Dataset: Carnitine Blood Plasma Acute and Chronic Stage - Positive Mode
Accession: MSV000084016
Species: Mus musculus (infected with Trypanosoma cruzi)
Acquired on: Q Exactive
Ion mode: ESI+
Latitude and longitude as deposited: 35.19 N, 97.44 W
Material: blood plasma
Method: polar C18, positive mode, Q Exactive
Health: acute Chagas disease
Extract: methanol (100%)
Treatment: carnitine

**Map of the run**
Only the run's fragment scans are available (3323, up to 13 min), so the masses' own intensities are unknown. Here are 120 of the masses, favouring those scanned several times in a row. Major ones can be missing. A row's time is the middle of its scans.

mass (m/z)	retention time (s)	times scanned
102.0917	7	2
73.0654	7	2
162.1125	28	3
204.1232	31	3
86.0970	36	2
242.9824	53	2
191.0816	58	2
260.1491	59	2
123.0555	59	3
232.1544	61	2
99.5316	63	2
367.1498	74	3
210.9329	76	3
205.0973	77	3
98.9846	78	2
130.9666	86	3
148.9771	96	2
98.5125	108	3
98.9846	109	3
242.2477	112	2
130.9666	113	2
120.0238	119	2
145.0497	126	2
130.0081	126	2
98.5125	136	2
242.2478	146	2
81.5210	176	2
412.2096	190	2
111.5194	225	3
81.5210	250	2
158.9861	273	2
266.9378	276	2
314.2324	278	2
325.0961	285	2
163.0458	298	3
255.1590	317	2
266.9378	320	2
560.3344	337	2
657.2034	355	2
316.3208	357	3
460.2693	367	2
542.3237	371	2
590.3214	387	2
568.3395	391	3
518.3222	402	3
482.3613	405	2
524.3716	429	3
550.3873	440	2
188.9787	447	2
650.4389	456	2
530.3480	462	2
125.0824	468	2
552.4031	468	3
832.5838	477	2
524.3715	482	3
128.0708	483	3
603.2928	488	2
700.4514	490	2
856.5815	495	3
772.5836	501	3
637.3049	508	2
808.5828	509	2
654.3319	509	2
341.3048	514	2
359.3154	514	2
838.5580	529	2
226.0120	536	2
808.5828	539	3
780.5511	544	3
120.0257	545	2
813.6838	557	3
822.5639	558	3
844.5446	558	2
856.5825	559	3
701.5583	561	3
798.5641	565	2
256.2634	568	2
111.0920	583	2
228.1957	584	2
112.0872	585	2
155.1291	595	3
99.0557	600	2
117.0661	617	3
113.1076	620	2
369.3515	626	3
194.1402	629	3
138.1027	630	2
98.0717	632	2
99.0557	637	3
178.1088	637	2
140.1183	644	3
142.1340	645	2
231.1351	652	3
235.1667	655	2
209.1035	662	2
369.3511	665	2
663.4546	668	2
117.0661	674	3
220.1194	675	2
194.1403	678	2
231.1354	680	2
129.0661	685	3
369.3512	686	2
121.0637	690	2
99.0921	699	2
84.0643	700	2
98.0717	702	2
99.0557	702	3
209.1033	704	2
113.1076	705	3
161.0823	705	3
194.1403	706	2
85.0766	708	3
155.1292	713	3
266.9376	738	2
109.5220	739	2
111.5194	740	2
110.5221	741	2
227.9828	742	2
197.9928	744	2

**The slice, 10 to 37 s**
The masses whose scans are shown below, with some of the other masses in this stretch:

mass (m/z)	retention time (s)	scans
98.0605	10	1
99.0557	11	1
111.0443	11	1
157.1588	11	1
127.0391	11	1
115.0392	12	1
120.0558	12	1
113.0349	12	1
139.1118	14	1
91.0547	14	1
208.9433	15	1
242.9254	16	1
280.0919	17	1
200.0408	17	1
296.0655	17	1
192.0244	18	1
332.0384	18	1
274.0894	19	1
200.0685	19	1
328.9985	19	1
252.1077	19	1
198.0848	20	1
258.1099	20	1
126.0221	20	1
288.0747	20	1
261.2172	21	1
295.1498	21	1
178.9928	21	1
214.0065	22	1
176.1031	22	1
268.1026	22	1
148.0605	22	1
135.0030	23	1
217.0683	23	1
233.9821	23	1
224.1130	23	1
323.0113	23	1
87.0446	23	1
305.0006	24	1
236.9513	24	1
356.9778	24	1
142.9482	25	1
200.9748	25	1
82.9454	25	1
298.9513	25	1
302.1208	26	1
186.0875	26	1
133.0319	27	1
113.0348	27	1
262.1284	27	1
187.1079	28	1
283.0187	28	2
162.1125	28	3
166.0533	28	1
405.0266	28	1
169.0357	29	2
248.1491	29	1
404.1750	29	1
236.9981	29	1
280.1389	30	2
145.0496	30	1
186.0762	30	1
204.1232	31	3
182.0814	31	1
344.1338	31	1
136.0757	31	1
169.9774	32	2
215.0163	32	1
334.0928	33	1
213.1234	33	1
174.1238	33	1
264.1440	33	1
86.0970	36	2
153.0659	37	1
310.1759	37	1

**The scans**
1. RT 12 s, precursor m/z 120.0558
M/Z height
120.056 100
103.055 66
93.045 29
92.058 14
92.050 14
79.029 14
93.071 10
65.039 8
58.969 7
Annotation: Ion C6H6N3+, likely [M+H]+ of C6H5N3; structure open.

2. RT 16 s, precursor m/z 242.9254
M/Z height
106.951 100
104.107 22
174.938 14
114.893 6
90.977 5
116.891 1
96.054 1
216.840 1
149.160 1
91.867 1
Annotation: Reads as inorganic or metal-containing ion. Estimated probability 0.80.

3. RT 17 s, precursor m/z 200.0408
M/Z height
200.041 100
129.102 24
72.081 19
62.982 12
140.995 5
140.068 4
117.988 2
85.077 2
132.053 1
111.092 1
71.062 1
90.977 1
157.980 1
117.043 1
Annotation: No formula scored well. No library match.

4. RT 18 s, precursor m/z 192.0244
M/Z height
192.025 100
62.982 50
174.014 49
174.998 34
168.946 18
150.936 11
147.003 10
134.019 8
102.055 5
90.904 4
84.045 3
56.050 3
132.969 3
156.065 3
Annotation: Mass differences fit NH3 to 174.998, H2O to 174.014, CH3NO to 147.003, C5H7NO3 to 62.982. No formula scored well. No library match.

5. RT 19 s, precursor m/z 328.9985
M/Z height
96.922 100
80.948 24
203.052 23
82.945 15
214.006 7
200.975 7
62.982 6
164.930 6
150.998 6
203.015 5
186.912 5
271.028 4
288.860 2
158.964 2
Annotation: Reads as inorganic or metal-containing ion. Estimated probability 0.65.

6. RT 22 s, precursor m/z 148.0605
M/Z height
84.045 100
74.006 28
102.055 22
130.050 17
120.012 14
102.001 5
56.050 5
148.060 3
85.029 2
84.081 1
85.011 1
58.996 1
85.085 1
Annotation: glutamic acid, C5H9NO4, [M+H]+, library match (level 2). SMILES NC(CCC(=O)O)C(=O)O. Class: Organic acids and derivatives / Carboxylic acids and derivatives.
Assigned peaks: 148.060 = C5H10NO4+ precursor | 130.050 = C5H8NO3+ loss of H2O | 102.055 = C4H8NO2+ loss of CH2O2 | 85.029 = C4H5O2+ loss of CH5NO2 | 84.045 = C4H6NO+ loss of CH2O2 + H2O | 56.050 = C3H6N+ loss of C2H4O4

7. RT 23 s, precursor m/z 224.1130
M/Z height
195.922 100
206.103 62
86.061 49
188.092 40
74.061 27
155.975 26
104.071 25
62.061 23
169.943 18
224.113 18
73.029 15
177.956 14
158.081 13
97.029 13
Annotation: Ion C8H18NO6+, likely [M+H]+ of C8H17NO6; structure open. Estimated probability 0.75. Class: Organooxygen compounds.
Assigned peaks: 224.113 = C8H18NO6+ precursor | 206.103 = C8H16NO5+ loss of H2O | 188.092 = C8H14NO4+ loss of 2 H2O | 158.081 = C7H12NO3+ | 104.071 = C4H10NO2+ | 97.029 = C5H5O2+ | 86.061 = C4H8NO+ | 74.061 = C3H8NO+ | 73.029 = C3H5O2+ | 62.061 = C2H8NO+

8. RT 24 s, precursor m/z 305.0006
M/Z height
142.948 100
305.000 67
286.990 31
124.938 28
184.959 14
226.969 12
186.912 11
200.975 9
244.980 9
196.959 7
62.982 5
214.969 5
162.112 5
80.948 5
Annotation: Reads as inorganic or metal-containing ion. Estimated probability 0.80.

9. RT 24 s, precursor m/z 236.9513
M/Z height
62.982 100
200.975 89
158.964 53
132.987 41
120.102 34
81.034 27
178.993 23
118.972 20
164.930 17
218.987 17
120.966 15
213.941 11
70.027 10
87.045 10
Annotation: Mass differences fit HCl to 200.975. No formula scored well. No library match.

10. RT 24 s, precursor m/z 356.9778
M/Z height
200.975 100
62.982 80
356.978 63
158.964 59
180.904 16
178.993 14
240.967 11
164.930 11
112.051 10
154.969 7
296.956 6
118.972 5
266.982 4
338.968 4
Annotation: Reads as inorganic or metal-containing ion. Estimated probability 0.80.

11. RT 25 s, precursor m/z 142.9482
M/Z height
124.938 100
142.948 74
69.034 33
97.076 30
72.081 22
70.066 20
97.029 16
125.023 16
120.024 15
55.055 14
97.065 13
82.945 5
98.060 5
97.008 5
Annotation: Mass differences fit H2O to 124.938. No formula scored well. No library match.

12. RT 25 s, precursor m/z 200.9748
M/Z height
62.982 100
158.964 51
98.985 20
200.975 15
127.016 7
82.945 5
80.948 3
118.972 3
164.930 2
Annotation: Reads as inorganic or metal-containing ion. Estimated probability 0.80.

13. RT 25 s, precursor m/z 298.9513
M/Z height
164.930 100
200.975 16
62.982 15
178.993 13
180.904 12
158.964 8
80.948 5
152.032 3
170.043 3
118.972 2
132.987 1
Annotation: Tentative composition C5H10NaO7P2S+. Estimated probability 0.50.
Assigned peaks: 200.975 = C5H7NaO3PS+ loss of H3PO4

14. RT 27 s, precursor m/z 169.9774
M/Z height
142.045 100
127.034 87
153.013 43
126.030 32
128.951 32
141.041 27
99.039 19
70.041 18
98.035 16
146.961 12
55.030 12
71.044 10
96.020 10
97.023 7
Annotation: Reads as iron adduct ion (FeC4H6N2O2+). Estimated probability 0.96.

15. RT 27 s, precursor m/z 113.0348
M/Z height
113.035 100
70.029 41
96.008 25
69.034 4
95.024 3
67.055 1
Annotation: [M+H]+ of C4H4N2O2, probably Uracil, O=c1cc[nH]c(=O)[nH]1. Estimated probability 0.80. Class: Diazines.
Assigned peaks: 113.035 = C4H5N2O2+ precursor | 96.008 = C4H2NO2+ loss of NH3 | 95.024 = C4H3N2O+ loss of H2O | 70.029 = C3H4NO+ loss of HNCO
Possible structures for C4H4N2O2 [M+H]+ (probability): Uracil, O=c1cc[nH]c(=O)[nH]1, p=0.80 | something else, p=0.20

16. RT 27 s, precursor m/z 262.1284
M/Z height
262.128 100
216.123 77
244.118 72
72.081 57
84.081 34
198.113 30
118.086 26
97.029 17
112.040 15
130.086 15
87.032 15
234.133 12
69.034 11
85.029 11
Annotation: The ion is C11H20NO6+. Estimated probability 1.00. Class: Carboxylic acids and derivatives.
Assigned peaks: 262.128 = C11H20NO6+ precursor | 244.118 = C11H18NO5+ loss of H2O | 234.133 = C10H20NO5+ loss of CO | 216.123 = C10H18NO4+ loss of CH2O2 | 198.113 = C10H16NO3+ loss of CH2O2 + H2O | 130.086 = C6H12NO2+ | 118.086 = C5H12NO2+ | 112.040 = C5H6NO2+ | 97.029 = C5H5O2+ | 85.029 = C4H5O2+ | 84.081 = C5H10N+ | 72.081 = C4H10N+ | 69.034 = C4H5O+

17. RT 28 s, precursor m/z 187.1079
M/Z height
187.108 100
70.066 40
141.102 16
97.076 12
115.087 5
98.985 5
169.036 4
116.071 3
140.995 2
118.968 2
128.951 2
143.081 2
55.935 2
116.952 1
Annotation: Ion C8H15N2O3+, likely [M+H]+ of C8H14N2O3; structure open. Estimated probability 0.99. Class: Carboxylic acids and derivatives.
Assigned peaks: 187.108 = C8H15N2O3+ precursor | 143.081 = C6H11N2O2+ loss of C2H4O | 141.102 = C7H13N2O+ loss of CH2O2 | 116.071 = C5H10NO2+ loss of C3H5NO | 115.087 = C5H11N2O+ loss of C3H4O2 | 97.076 = C5H9N2+ loss of C3H6O3 | 70.066 = C4H8N+
Possible structures for C8H14N2O3 [M+H]+ (probability): Alanyl-proline, CC(N)C(=O)N1CCCC1C(=O)O, p=0.27 | something else, p=0.73

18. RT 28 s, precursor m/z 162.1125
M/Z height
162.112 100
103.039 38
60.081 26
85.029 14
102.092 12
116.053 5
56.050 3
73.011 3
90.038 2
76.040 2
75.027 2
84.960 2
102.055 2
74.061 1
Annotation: The ion is C7H16NO3+. Estimated probability 1.00. Class: Organonitrogen compounds.
Assigned peaks: 162.112 = C7H16NO3+ precursor | 103.039 = C4H7O3+ loss of C3H9N | 102.092 = C5H12NO+ loss of C2H4O2 | 102.055 = C4H8NO2+ loss of C3H8O | 85.029 = C4H5O2+ | 76.040 = C2H6NO2+ loss of C5H10O | 60.081 = C3H10N+ | 56.050 = C3H6N+

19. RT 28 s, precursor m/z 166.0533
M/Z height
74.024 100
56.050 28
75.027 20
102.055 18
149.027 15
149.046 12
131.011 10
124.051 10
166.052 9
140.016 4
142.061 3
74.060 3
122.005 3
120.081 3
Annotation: [M+H]+, C5H11NO3S, CS(=O)CCC(N)C(=O)O, Methionine sulfoxide [level 2]. Compound class: Organic acids and derivatives / Carboxylic acids and derivatives.
Assigned peaks: 166.052 = C5H12NO3S+ precursor | 149.027 = C5H9O3S+ loss of NH3 | 102.055 = C4H8NO2+ from *CCC(N)C(=O)O | 74.060 = C3H8NO+ loss of C2H4O2S | 74.024 = C2H4NO2+ loss of C3H8OS | 56.050 = C3H6N+

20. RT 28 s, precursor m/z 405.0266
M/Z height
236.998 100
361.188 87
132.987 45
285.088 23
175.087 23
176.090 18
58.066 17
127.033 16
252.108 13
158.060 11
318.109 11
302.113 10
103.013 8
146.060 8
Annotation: Small ions: 58.066 C3H8N+. No formula scored well. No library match.

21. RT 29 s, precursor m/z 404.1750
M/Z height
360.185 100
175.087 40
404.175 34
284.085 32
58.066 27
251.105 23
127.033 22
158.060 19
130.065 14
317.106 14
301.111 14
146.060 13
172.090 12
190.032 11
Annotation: Small ions: 130.065 C9H8N+, 58.066 C3H8N+. No formula scored well. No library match.

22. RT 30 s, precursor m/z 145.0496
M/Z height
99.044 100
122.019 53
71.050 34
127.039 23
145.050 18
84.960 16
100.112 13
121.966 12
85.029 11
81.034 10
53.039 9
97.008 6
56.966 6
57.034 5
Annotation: The ion is C6H9O4+. Estimated probability 1.00.
Assigned peaks: 145.050 = C6H9O4+ precursor | 127.039 = C6H7O3+ loss of H2O | 99.044 = C5H7O2+ loss of CH2O2 | 85.029 = C4H5O2+ loss of C2H4O2 | 81.034 = C5H5O+ loss of CH2O2 + H2O | 71.050 = C4H7O+ loss of C2H2O3 | 57.034 = C3H5O+ loss of C3H4O3 | 53.039 = C4H5+ loss of C2H4O4

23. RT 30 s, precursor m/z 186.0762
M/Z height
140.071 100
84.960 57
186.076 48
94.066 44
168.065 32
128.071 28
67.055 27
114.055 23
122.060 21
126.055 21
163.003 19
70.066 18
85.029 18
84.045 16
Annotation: The ion is C8H12NO4+. Estimated probability 0.99.
Assigned peaks: 186.076 = C8H12NO4+ precursor | 140.071 = C7H10NO2+ loss of CH2O2 | 128.071 = C6H10NO2+ loss of C2H2O2 | 126.055 = C6H8NO2+ loss of C2H4O2 | 122.060 = C7H8NO+ loss of CH2O2 + H2O | 114.055 = C5H8NO2+ loss of C3H4O2 | 94.066 = C6H8N+ loss of C2H4O4 | 85.029 = C4H5O2+ | 84.045 = C4H6NO+ | 70.066 = C4H8N+ | 67.055 = C5H7+

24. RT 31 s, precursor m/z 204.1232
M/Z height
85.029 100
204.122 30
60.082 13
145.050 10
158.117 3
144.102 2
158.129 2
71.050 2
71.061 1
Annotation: The ion is C9H18NO4+. Estimated probability 1.00. Class: Carboxylic acids and derivatives.
Assigned peaks: 204.122 = C9H18NO4+ precursor | 145.050 = C6H9O4+ loss of C3H9N | 85.029 = C4H5O2+ | 60.082 = C3H10N+

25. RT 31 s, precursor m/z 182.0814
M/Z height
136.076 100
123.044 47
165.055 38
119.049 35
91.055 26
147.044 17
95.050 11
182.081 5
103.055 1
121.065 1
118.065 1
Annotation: The ion is C9H12NO3+. Estimated probability 1.00. Class: Carboxylic acids and derivatives.
Assigned peaks: 182.081 = C9H12NO3+ precursor | 165.055 = C9H9O3+ loss of NH3 | 147.044 = C9H7O2+ loss of H2O + NH3 | 136.076 = C8H10NO+ loss of CH2O2 | 123.044 = C7H7O2+ loss of C2H5NO | 119.049 = C8H7O+ loss of CH5NO2 | 95.050 = C6H7O+ loss of C3H5NO2 | 91.055 = C7H7+ loss of C2H5NO3

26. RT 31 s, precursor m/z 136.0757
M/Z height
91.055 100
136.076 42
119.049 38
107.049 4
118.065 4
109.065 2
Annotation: The ion is C8H10NO+. May be an in-source fragment. Estimated probability 1.00.
Assigned peaks: 136.076 = C8H10NO+ precursor | 119.049 = C8H7O+ loss of NH3 | 107.049 = C7H7O+ loss of CH3N | 91.055 = C7H7+ loss of CH3NO

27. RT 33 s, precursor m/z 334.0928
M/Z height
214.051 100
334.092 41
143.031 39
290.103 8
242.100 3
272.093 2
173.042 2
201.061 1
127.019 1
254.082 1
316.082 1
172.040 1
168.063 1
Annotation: Ion C11H21NNaO7S+, likely [M+Na]+ of C11H21NO7S; structure open. Estimated probability 0.94. Class: Carboxylic acids and derivatives.
Assigned peaks: 334.092 = C11H21NNaO7S+ precursor | 290.103 = C10H21NNaO5S+ loss of CO2 | 214.051 = C7H13NNaO3S+ | 143.031 = C4H8NaO4+
Possible structures for C11H21NO7S [M+Na]+ (probability): CSCCC(NC(C=O)C(O)C(O)C(O)CO)C(=O)O (in silico), p=0.12 | something else, p=0.88

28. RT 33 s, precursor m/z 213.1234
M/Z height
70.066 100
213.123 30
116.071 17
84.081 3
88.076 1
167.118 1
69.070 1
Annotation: The ion is C10H17N2O3+. Estimated probability 1.00. Class: Carboxylic acids and derivatives.
Assigned peaks: 213.123 = C10H17N2O3+ precursor | 116.071 = C5H10NO2+ loss of C5H7NO | 70.066 = C4H8N+

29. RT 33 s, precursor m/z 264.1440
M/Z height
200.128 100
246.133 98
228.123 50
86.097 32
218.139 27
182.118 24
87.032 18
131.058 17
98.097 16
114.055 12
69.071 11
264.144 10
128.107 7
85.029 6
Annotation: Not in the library, but it fragments like a known compound (CC(C)(C)C(N)C(=O)OCC(=O)C(O)C(O)C(O)CO) offset by -30.0106 = -CH2O. Ion C11H22NO6+, neutral C11H21NO6. The link is tentative.
Assigned peaks: 264.144 = C11H22NO6+ precursor | 246.133 = C11H20NO5+ loss of H2O | 228.123 = C11H18NO4+ loss of 2 H2O | 218.139 = C10H20NO4+ loss of CH2O2 | 200.128 = C10H18NO3+ loss of CH2O2 + H2O | 182.118 = C10H16NO2+ | 128.107 = C7H14NO+ | 98.097 = C6H12N+ | 86.097 = C5H12N+ | 85.029 = C4H5O2+ | 69.071 = C5H9+

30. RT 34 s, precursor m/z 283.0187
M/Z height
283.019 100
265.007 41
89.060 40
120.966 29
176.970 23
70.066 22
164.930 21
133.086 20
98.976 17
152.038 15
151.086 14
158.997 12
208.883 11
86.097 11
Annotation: Mass differences fit C6H10O5 to 120.966. Small ions: 70.066 C4H8N+. No formula scored well. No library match.

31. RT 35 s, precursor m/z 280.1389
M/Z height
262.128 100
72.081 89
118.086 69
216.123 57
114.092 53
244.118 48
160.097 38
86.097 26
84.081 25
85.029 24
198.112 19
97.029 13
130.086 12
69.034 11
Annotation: Ion C11H22NO7+, likely [M+H]+ of C11H21NO7; structure open. Estimated probability 0.97. Class: Carboxylic acids and derivatives.
Assigned peaks: 262.128 = C11H20NO6+ loss of H2O | 244.118 = C11H18NO5+ loss of 2 H2O | 216.123 = C10H18NO4+ loss of CH2O2 + H2O | 198.112 = C10H16NO3+ | 160.097 = C7H14NO3+ | 130.086 = C6H12NO2+ | 118.086 = C5H12NO2+ | 114.092 = C6H12NO+ | 97.029 = C5H5O2+ | 86.097 = C5H12N+ | 85.029 = C4H5O2+ | 84.081 = C5H10N+ | 72.081 = C4H10N+ | 69.034 = C4H5O+
Possible structures for C11H21NO7 [M+H]+ (probability): CC(C)C(NC(C=O)C(O)C(O)C(O)CO)C(=O)O, p=0.15 | N-(1-deoxy-fructopyranos-1-yl)-valine betaine, CC(C)C(NCC1(O)OCC(O)C(O)C1O)C(=O)O, p=0.10 | CC(C)C(NCC(=O)C(O)C(O)C(O)CO)C(=O)O, p=0.07 | N-(1-Deoxy-1-fructosyl)valine, CC(C)C(NCC1(O)OC(CO)C(O)C1O)C(=O)O, p=0.05 | CC(C)C(NC1OC(CO)C(O)C(O)C1O)C(=O)O, p=0.04 | something else, p=0.59

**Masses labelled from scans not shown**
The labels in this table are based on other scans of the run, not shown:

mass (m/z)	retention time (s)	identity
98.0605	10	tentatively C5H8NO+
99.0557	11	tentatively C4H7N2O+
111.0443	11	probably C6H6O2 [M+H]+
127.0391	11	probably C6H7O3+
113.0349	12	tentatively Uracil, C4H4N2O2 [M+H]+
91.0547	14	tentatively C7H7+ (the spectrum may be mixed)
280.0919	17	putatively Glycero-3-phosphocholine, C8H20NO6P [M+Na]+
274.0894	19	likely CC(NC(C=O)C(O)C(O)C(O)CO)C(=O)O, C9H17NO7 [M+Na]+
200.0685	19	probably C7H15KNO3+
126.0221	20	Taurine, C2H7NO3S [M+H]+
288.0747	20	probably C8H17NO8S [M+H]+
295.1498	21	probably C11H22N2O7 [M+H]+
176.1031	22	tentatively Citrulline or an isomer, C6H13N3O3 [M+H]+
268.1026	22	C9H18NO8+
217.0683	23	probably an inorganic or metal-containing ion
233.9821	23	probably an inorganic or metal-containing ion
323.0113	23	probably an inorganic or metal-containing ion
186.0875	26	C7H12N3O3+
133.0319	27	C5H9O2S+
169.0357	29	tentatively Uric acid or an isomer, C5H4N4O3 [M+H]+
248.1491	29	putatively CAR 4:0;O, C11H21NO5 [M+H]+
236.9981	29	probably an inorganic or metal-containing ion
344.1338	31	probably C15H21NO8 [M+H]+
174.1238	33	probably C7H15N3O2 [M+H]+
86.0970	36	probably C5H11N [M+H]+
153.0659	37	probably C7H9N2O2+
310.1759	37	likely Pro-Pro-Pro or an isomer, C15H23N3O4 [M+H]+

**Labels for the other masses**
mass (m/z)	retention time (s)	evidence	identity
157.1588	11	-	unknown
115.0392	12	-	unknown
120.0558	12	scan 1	probably C6H5N3 [M+H]+
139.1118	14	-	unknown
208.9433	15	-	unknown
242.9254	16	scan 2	probably an inorganic or metal-containing ion
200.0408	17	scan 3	unknown
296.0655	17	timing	probably [M+K]+ of the molecule that gives 280.0919 (putatively Glycero-3-phosphocholine)
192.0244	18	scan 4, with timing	probably [M+2Na-H]+ of the molecule that gives 148.0605 (putatively glutamic acid)
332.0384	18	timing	probably [M+2Na-H]+ of the molecule that gives 288.0747 (C8H17NO8S)
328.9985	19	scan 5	probably an inorganic or metal-containing ion
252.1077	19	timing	probably [M+H]+ of the molecule that gives 274.0894 (likely CC(NC(C=O)C(O)C(O)C(O)CO)C(=O)O)
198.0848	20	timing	probably [M+Na]+ of the molecule that gives 176.1031 (tentatively Citrulline or an isomer)
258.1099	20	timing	probably [M+H]+ of the molecule that gives 280.0919 (putatively Glycero-3-phosphocholine)
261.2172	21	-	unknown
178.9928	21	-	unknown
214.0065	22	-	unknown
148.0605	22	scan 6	putatively glutamic acid, C5H9NO4 [M+H]+
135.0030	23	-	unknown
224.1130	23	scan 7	probably C8H17NO6 [M+H]+
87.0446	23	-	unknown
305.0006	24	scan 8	probably an inorganic or metal-containing ion
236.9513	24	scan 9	unknown
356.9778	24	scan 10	probably an inorganic or metal-containing ion
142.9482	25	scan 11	unknown
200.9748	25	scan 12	probably an inorganic or metal-containing ion
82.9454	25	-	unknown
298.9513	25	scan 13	tentatively C5H10NaO7P2S+
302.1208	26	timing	probably [M+Na]+ of the molecule that gives 280.1389 (C11H21NO7)
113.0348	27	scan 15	likely Uracil, C4H4N2O2 [M+H]+
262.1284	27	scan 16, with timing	probably [M+H-H2O]+ of the molecule that gives 280.1389 (C11H21NO7)
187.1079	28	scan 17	probably C8H14N2O3 [M+H]+
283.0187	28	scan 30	unknown
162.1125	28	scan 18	C7H16NO3+
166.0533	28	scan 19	putatively Methionine sulfoxide, C5H11NO3S [M+H]+
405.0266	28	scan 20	unknown
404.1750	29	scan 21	unknown
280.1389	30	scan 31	probably C11H21NO7 [M+H]+
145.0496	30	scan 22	C6H9O4+
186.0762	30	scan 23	C8H12NO4+
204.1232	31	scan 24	C9H18NO4+
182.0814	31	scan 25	C9H12NO3+
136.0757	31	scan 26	C8H10NO+
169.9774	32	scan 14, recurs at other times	probably an iron adduct ion (perhaps background, or a peak's tail)
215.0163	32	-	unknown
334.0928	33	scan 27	probably C11H21NO7S [M+Na]+
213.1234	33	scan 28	C10H17N2O3+
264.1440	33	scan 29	C11H22NO6+

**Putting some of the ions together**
- At 17 s, 3 masses probably come from one molecule, putatively Glycero-3-phosphocholine (C8H20NO6P): 280.0919 [M+Na]+, 258.1099 [M+H]+ and 296.0655 [M+K]+.
- At 19 s, 2 masses probably come from one molecule, likely CC(NC(C=O)C(O)C(O)C(O)CO)C(=O)O (C9H17NO7): 274.0894 [M+Na]+ and 252.1077 [M+H]+.
- At 20 s, 2 masses probably come from one molecule, C8H17NO8S: 288.0747 [M+H]+ and 332.0384 [M+2Na-H]+.
- At 22 s, 2 masses probably come from one molecule, tentatively Citrulline or an isomer (C6H13N3O3): 176.1031 [M+H]+ and 198.0848 [M+Na]+.
- At 22 s, 2 masses probably come from one molecule, putatively glutamic acid (C5H9NO4): 148.0605 [M+H]+ and 192.0244 [M+2Na-H]+.
- At 30 s, 3 masses probably come from one molecule, C11H21NO7: 280.1389 [M+H]+, 302.1208 [M+Na]+ and 262.1284 [M+H-H2O]+.